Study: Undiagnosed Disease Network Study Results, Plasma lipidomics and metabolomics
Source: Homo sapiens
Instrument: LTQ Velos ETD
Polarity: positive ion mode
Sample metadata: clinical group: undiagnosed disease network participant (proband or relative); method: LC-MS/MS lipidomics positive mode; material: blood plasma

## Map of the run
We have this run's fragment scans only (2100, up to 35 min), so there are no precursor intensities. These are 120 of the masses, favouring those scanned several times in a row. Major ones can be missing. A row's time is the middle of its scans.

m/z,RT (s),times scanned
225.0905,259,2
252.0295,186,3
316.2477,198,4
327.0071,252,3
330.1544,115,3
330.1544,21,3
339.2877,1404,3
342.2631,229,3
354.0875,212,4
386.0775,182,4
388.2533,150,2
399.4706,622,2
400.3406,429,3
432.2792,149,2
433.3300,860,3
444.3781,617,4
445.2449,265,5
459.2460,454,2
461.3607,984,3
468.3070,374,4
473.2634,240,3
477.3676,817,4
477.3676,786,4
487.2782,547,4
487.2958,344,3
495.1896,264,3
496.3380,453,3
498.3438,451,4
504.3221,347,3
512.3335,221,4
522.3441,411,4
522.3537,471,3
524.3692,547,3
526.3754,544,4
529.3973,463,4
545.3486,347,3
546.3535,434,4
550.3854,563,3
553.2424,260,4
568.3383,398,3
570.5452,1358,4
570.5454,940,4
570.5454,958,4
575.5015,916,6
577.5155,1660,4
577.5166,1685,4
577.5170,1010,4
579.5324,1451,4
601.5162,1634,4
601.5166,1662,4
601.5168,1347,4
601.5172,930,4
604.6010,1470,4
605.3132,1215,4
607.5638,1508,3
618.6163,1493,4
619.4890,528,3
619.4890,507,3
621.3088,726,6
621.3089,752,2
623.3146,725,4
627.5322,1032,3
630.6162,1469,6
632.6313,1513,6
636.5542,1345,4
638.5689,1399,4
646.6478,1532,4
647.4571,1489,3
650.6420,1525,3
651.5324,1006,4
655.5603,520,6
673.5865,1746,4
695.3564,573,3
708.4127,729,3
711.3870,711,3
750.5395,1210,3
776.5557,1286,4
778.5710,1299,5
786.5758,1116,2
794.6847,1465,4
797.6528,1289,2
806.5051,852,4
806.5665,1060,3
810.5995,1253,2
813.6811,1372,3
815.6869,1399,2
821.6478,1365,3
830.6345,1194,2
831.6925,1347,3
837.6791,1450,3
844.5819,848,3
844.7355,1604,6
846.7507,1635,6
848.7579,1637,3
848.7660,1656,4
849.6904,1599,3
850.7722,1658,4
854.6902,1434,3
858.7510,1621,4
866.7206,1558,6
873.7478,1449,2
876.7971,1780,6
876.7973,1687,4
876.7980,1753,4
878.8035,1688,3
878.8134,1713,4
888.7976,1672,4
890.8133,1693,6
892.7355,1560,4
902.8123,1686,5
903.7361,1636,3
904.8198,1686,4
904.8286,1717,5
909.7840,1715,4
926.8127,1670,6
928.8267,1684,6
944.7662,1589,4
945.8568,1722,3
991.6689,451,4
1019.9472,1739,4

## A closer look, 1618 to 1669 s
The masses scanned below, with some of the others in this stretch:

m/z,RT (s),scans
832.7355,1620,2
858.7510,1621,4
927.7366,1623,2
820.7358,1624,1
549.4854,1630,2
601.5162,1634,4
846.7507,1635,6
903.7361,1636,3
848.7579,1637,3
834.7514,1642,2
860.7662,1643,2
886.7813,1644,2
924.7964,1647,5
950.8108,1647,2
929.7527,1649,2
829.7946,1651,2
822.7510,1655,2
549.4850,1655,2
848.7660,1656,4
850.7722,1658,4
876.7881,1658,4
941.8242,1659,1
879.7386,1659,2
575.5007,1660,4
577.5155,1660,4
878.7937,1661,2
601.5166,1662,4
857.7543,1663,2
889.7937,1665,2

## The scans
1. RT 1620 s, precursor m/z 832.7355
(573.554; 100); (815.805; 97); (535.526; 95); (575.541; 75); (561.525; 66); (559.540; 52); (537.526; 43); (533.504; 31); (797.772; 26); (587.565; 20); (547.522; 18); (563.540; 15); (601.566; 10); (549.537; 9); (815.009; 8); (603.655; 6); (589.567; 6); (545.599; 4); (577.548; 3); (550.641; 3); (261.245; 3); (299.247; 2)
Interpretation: Ion formula probably C52H98NO6+.

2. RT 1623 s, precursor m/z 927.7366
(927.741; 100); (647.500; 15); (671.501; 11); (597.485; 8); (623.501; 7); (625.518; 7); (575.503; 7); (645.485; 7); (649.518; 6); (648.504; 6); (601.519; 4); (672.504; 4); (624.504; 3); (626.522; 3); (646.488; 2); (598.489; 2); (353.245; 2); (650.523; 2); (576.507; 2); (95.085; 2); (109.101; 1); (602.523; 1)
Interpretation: Ion formula probably C59H100NaO6+.
Fragment ions:
927.741 C59H100NaO6+ (precursor)
671.501 C43H68NaO4+
649.518 C43H69O4+
625.518 C41H69O4+
601.519 C39H69O4+
575.503 C37H67O4+
353.245 C22H34NaO2+
109.101 C8H13+
95.085 C7H11+

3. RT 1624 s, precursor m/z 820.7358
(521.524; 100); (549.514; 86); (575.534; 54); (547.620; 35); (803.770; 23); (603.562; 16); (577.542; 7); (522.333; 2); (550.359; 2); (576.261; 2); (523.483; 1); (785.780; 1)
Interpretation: The ion is C51H98NO6+. A better scan would help confirm this.

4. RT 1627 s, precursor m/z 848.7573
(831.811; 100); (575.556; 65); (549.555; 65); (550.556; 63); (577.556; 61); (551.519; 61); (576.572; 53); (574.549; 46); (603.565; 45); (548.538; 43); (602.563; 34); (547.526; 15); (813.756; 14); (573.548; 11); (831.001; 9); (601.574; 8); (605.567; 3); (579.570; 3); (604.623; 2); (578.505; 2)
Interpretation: Ion formula probably C53H100NO6+. What was isolated is the M+2 isotope of that ion.

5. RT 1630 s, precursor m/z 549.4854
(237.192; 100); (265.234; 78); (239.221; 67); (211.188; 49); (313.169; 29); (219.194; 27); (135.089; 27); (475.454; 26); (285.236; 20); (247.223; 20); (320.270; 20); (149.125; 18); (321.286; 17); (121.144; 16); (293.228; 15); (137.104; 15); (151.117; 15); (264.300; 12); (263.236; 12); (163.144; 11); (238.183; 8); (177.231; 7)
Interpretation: The ion is C35H65O4+. A better scan would help confirm this.

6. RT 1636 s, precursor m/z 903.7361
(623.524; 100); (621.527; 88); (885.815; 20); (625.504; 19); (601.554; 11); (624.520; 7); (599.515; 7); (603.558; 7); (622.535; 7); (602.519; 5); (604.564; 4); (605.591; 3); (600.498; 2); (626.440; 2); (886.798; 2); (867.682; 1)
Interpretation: The ion is C57H100NaO6+. A better scan would help confirm this.

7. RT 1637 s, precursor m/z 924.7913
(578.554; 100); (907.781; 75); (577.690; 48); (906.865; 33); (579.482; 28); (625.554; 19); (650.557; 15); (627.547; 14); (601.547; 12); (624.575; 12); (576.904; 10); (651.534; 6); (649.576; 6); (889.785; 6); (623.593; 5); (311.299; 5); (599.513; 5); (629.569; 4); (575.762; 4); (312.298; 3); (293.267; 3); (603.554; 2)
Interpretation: Ion formula probably C59H104NO6+. What was isolated is the M+2 isotope of that ion.

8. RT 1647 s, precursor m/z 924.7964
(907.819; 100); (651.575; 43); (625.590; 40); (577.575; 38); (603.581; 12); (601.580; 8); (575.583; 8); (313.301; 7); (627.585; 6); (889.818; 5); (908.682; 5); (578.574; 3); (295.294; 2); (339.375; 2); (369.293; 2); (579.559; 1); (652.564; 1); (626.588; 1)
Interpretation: Ion formula probably C59H106NO6+.

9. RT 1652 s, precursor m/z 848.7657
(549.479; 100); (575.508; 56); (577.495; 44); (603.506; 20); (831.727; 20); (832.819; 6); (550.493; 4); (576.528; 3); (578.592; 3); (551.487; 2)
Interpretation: Ion formula probably C53H102NO6+. A better scan would help confirm this.

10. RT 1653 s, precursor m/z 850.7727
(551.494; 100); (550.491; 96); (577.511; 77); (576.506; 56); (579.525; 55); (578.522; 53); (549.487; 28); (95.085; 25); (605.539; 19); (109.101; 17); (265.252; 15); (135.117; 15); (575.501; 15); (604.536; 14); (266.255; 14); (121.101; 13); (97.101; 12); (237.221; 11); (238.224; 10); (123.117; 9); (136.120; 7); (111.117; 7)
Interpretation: The ion is C53H102NO6+. What was isolated is the M+2 isotope of that ion.

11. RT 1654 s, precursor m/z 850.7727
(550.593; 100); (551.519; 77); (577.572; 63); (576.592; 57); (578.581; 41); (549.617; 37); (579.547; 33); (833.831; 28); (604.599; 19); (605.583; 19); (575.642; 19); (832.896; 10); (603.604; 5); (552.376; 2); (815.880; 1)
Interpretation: Ion formula probably C53H102NO6+. What was isolated is the M+2 isotope of that ion.

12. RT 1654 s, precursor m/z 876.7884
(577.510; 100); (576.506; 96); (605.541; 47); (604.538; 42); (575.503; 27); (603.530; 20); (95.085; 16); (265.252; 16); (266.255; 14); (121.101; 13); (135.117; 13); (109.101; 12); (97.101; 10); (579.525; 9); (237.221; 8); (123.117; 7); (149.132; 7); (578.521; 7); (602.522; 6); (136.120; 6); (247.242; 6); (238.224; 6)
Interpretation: Ion formula probably C55H104NO6+. What was isolated is the M+2 isotope of that ion.

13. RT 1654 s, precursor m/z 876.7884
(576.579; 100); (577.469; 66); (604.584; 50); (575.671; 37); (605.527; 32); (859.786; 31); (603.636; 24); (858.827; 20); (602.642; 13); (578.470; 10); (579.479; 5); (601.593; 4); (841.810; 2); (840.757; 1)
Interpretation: Ion formula probably C55H104NO6+. What was isolated is the M+2 isotope of that ion.

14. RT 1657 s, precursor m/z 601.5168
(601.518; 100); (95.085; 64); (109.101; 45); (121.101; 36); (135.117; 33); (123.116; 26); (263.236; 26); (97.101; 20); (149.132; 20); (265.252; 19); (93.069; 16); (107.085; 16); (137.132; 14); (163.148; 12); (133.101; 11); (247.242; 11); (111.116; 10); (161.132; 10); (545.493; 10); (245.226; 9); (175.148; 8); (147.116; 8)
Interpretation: Ion formula probably C39H69O4+.
Fragment ions:
601.518 C39H69O4+ (precursor)
545.493 C36H65O3+ (C3H4O lost)
265.252 C18H33O+
263.236 C18H31O+
247.242 C18H31+
245.226 C18H29+
175.148 C13H19+
163.148 C12H19+
161.132 C12H17+
149.132 C11H17+
147.116 C11H15+
137.132 C10H17+
135.117 C10H15+
133.101 C10H13+
123.116 C9H15+
121.101 C9H13+
111.116 C8H15+
109.101 C8H13+
107.085 C8H11+
97.101 C7H13+
95.085 C7H11+
93.069 C7H9+

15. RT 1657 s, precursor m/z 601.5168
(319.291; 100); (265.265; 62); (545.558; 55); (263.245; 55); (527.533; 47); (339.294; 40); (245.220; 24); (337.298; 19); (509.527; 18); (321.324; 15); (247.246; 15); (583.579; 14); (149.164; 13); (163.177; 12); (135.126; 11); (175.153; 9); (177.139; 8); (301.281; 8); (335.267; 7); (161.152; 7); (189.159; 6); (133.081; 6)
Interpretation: Ion formula probably C39H69O4+. Some main peaks are unassigned, so the spectrum may be mixed.

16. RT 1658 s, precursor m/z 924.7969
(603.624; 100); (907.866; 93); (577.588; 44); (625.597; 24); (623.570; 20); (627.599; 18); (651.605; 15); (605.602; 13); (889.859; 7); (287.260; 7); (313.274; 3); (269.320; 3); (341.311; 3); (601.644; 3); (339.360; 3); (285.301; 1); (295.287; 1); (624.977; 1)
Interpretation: Ion formula probably C59H106NO6+.

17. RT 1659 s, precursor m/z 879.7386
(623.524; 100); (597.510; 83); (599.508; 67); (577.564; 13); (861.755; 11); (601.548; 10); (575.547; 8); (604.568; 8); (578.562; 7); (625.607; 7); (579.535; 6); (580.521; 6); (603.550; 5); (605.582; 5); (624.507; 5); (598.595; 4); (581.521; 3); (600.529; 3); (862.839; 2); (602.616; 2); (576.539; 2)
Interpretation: The ion is C55H100NaO6+. A better scan would help confirm this.

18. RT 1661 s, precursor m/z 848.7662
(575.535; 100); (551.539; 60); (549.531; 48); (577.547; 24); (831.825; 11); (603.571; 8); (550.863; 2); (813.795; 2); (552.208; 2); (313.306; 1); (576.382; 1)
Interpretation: The ion is C53H102NO6+. A better scan would help confirm this.

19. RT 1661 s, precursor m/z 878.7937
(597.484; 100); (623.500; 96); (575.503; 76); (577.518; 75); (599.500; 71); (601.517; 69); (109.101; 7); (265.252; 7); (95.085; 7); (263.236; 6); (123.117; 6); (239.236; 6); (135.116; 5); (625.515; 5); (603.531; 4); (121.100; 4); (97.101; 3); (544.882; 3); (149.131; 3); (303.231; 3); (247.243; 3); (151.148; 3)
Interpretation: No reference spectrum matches. No formula scored well. Low-mass fragments fit 123.117 C9H15+, 109.101 C8H13+, 95.085 C7H11+.

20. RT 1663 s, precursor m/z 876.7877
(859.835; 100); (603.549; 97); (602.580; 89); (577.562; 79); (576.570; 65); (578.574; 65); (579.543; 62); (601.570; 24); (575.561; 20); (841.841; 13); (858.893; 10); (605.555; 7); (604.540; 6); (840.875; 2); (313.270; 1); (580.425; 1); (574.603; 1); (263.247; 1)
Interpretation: Ion formula probably C55H104NO6+. What was isolated is the M+2 isotope of that ion.

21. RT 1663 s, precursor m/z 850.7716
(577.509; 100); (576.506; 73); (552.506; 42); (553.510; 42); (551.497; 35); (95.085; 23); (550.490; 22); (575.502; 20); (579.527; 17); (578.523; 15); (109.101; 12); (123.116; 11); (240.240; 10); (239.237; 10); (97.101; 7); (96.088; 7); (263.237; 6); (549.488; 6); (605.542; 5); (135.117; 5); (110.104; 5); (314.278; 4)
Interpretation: The ion is C53H102NO6+. What was isolated is the M+2 isotope of that ion.

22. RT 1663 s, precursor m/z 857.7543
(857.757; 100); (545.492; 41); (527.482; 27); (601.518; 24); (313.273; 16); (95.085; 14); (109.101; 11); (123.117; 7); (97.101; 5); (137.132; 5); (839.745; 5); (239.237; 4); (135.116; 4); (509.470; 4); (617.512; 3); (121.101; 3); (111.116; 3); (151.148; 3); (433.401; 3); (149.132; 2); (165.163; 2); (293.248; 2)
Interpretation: Ion C55H101O6+, likely [M+H]+ of C55H100O6; structure open.
Fragment ions:
857.757 C55H101O6+ (precursor)
839.745 C55H99O5+ (H2O lost)
617.512 C39H69O5+
601.518 C39H69O4+
545.492 C36H65O3+
527.482 C36H63O2+
509.470 C36H61O+
313.273 C19H37O3+
293.248 C19H33O2+
239.237 C16H31O+
165.163 C12H21+
151.148 C11H19+
149.132 C11H17+
137.132 C10H17+
135.116 C10H15+
123.117 C9H15+
121.101 C9H13+
111.116 C8H15+
109.101 C8H13+
97.101 C7H13+
95.085 C7H11+

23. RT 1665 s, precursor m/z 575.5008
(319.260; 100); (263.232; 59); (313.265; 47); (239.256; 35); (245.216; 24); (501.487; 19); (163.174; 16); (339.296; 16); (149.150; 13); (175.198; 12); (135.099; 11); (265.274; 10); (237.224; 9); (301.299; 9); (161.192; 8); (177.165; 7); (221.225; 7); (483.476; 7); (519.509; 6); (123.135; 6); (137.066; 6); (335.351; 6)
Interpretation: Ion formula probably C37H67O4+. Some main peaks are unassigned, so the spectrum may be mixed.

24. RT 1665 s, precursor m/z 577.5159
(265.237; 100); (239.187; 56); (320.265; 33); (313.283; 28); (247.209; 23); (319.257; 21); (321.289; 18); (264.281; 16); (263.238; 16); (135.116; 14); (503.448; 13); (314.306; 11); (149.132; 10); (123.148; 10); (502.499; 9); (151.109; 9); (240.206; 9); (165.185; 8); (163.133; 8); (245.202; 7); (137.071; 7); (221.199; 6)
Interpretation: The ion is C37H69O4+. A better scan would help confirm this.

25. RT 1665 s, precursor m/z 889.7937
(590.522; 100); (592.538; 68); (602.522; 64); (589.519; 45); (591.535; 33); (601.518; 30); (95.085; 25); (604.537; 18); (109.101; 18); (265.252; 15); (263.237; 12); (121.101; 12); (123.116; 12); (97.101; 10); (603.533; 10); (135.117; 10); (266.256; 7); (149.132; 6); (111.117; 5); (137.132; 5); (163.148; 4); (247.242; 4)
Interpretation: Ion formula probably C55H105N2O6+. Another ion of the same compound would help confirm this.
Fragment ions:
603.533 C39H71O4+
601.518 C39H69O4+
591.535 C38H71O4+
589.519 C38H69O4+
265.252 C18H33O+
263.237 C18H31O+
247.242 C18H31+
163.148 C12H19+
149.132 C11H17+
137.132 C10H17+
135.117 C10H15+
123.116 C9H15+
121.101 C9H13+
111.117 C8H15+
109.101 C8H13+
97.101 C7H13+
95.085 C7H11+

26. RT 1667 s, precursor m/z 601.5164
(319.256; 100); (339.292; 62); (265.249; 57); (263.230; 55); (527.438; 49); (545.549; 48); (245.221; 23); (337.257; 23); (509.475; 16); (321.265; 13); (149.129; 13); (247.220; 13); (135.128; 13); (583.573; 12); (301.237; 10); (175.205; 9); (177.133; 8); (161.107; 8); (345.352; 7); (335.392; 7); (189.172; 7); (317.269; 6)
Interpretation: Ion formula probably C39H69O4+. Some main peaks are unassigned, so the spectrum may be mixed.

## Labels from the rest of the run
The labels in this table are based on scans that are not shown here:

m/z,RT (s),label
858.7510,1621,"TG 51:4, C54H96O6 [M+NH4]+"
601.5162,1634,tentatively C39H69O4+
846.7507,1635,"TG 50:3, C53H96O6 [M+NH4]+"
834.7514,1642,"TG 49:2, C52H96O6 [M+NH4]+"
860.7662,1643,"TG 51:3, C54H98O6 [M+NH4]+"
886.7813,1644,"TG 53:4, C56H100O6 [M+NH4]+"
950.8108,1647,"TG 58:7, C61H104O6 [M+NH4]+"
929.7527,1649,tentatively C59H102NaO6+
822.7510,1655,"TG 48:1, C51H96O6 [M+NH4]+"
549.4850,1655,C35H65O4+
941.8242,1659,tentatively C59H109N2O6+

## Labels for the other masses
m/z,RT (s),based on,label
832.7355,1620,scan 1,tentatively C52H98NO6+
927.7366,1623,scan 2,tentatively C59H100NaO6+
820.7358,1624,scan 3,probably C51H98NO6+
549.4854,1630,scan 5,probably C35H65O4+
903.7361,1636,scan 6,probably C57H100NaO6+
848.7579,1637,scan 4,perhaps an isotope peak of C53H100NO6+
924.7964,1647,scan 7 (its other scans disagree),perhaps an isotope peak of C59H104NO6+
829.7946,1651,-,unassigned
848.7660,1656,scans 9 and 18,tentatively C53H102NO6+
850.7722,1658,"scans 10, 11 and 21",perhaps an isotope peak of C53H102NO6+
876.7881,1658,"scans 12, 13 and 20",perhaps an isotope peak of C55H104NO6+
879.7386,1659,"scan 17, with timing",probably [M+Na]+ of the molecule that gives 857.7543 (C55H100O6)
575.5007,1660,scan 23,tentatively C37H67O4+ (the spectrum may be mixed)
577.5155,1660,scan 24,probably C37H69O4+
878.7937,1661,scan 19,unassigned
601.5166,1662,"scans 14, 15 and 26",tentatively C39H69O4+
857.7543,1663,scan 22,probably C55H100O6 [M+H]+
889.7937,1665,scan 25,tentatively C55H105N2O6+

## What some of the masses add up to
- At 1663 s, 2 masses probably come from one molecule, C55H100O6: 857.7543 [M+H]+ and 879.7386 [M+Na]+.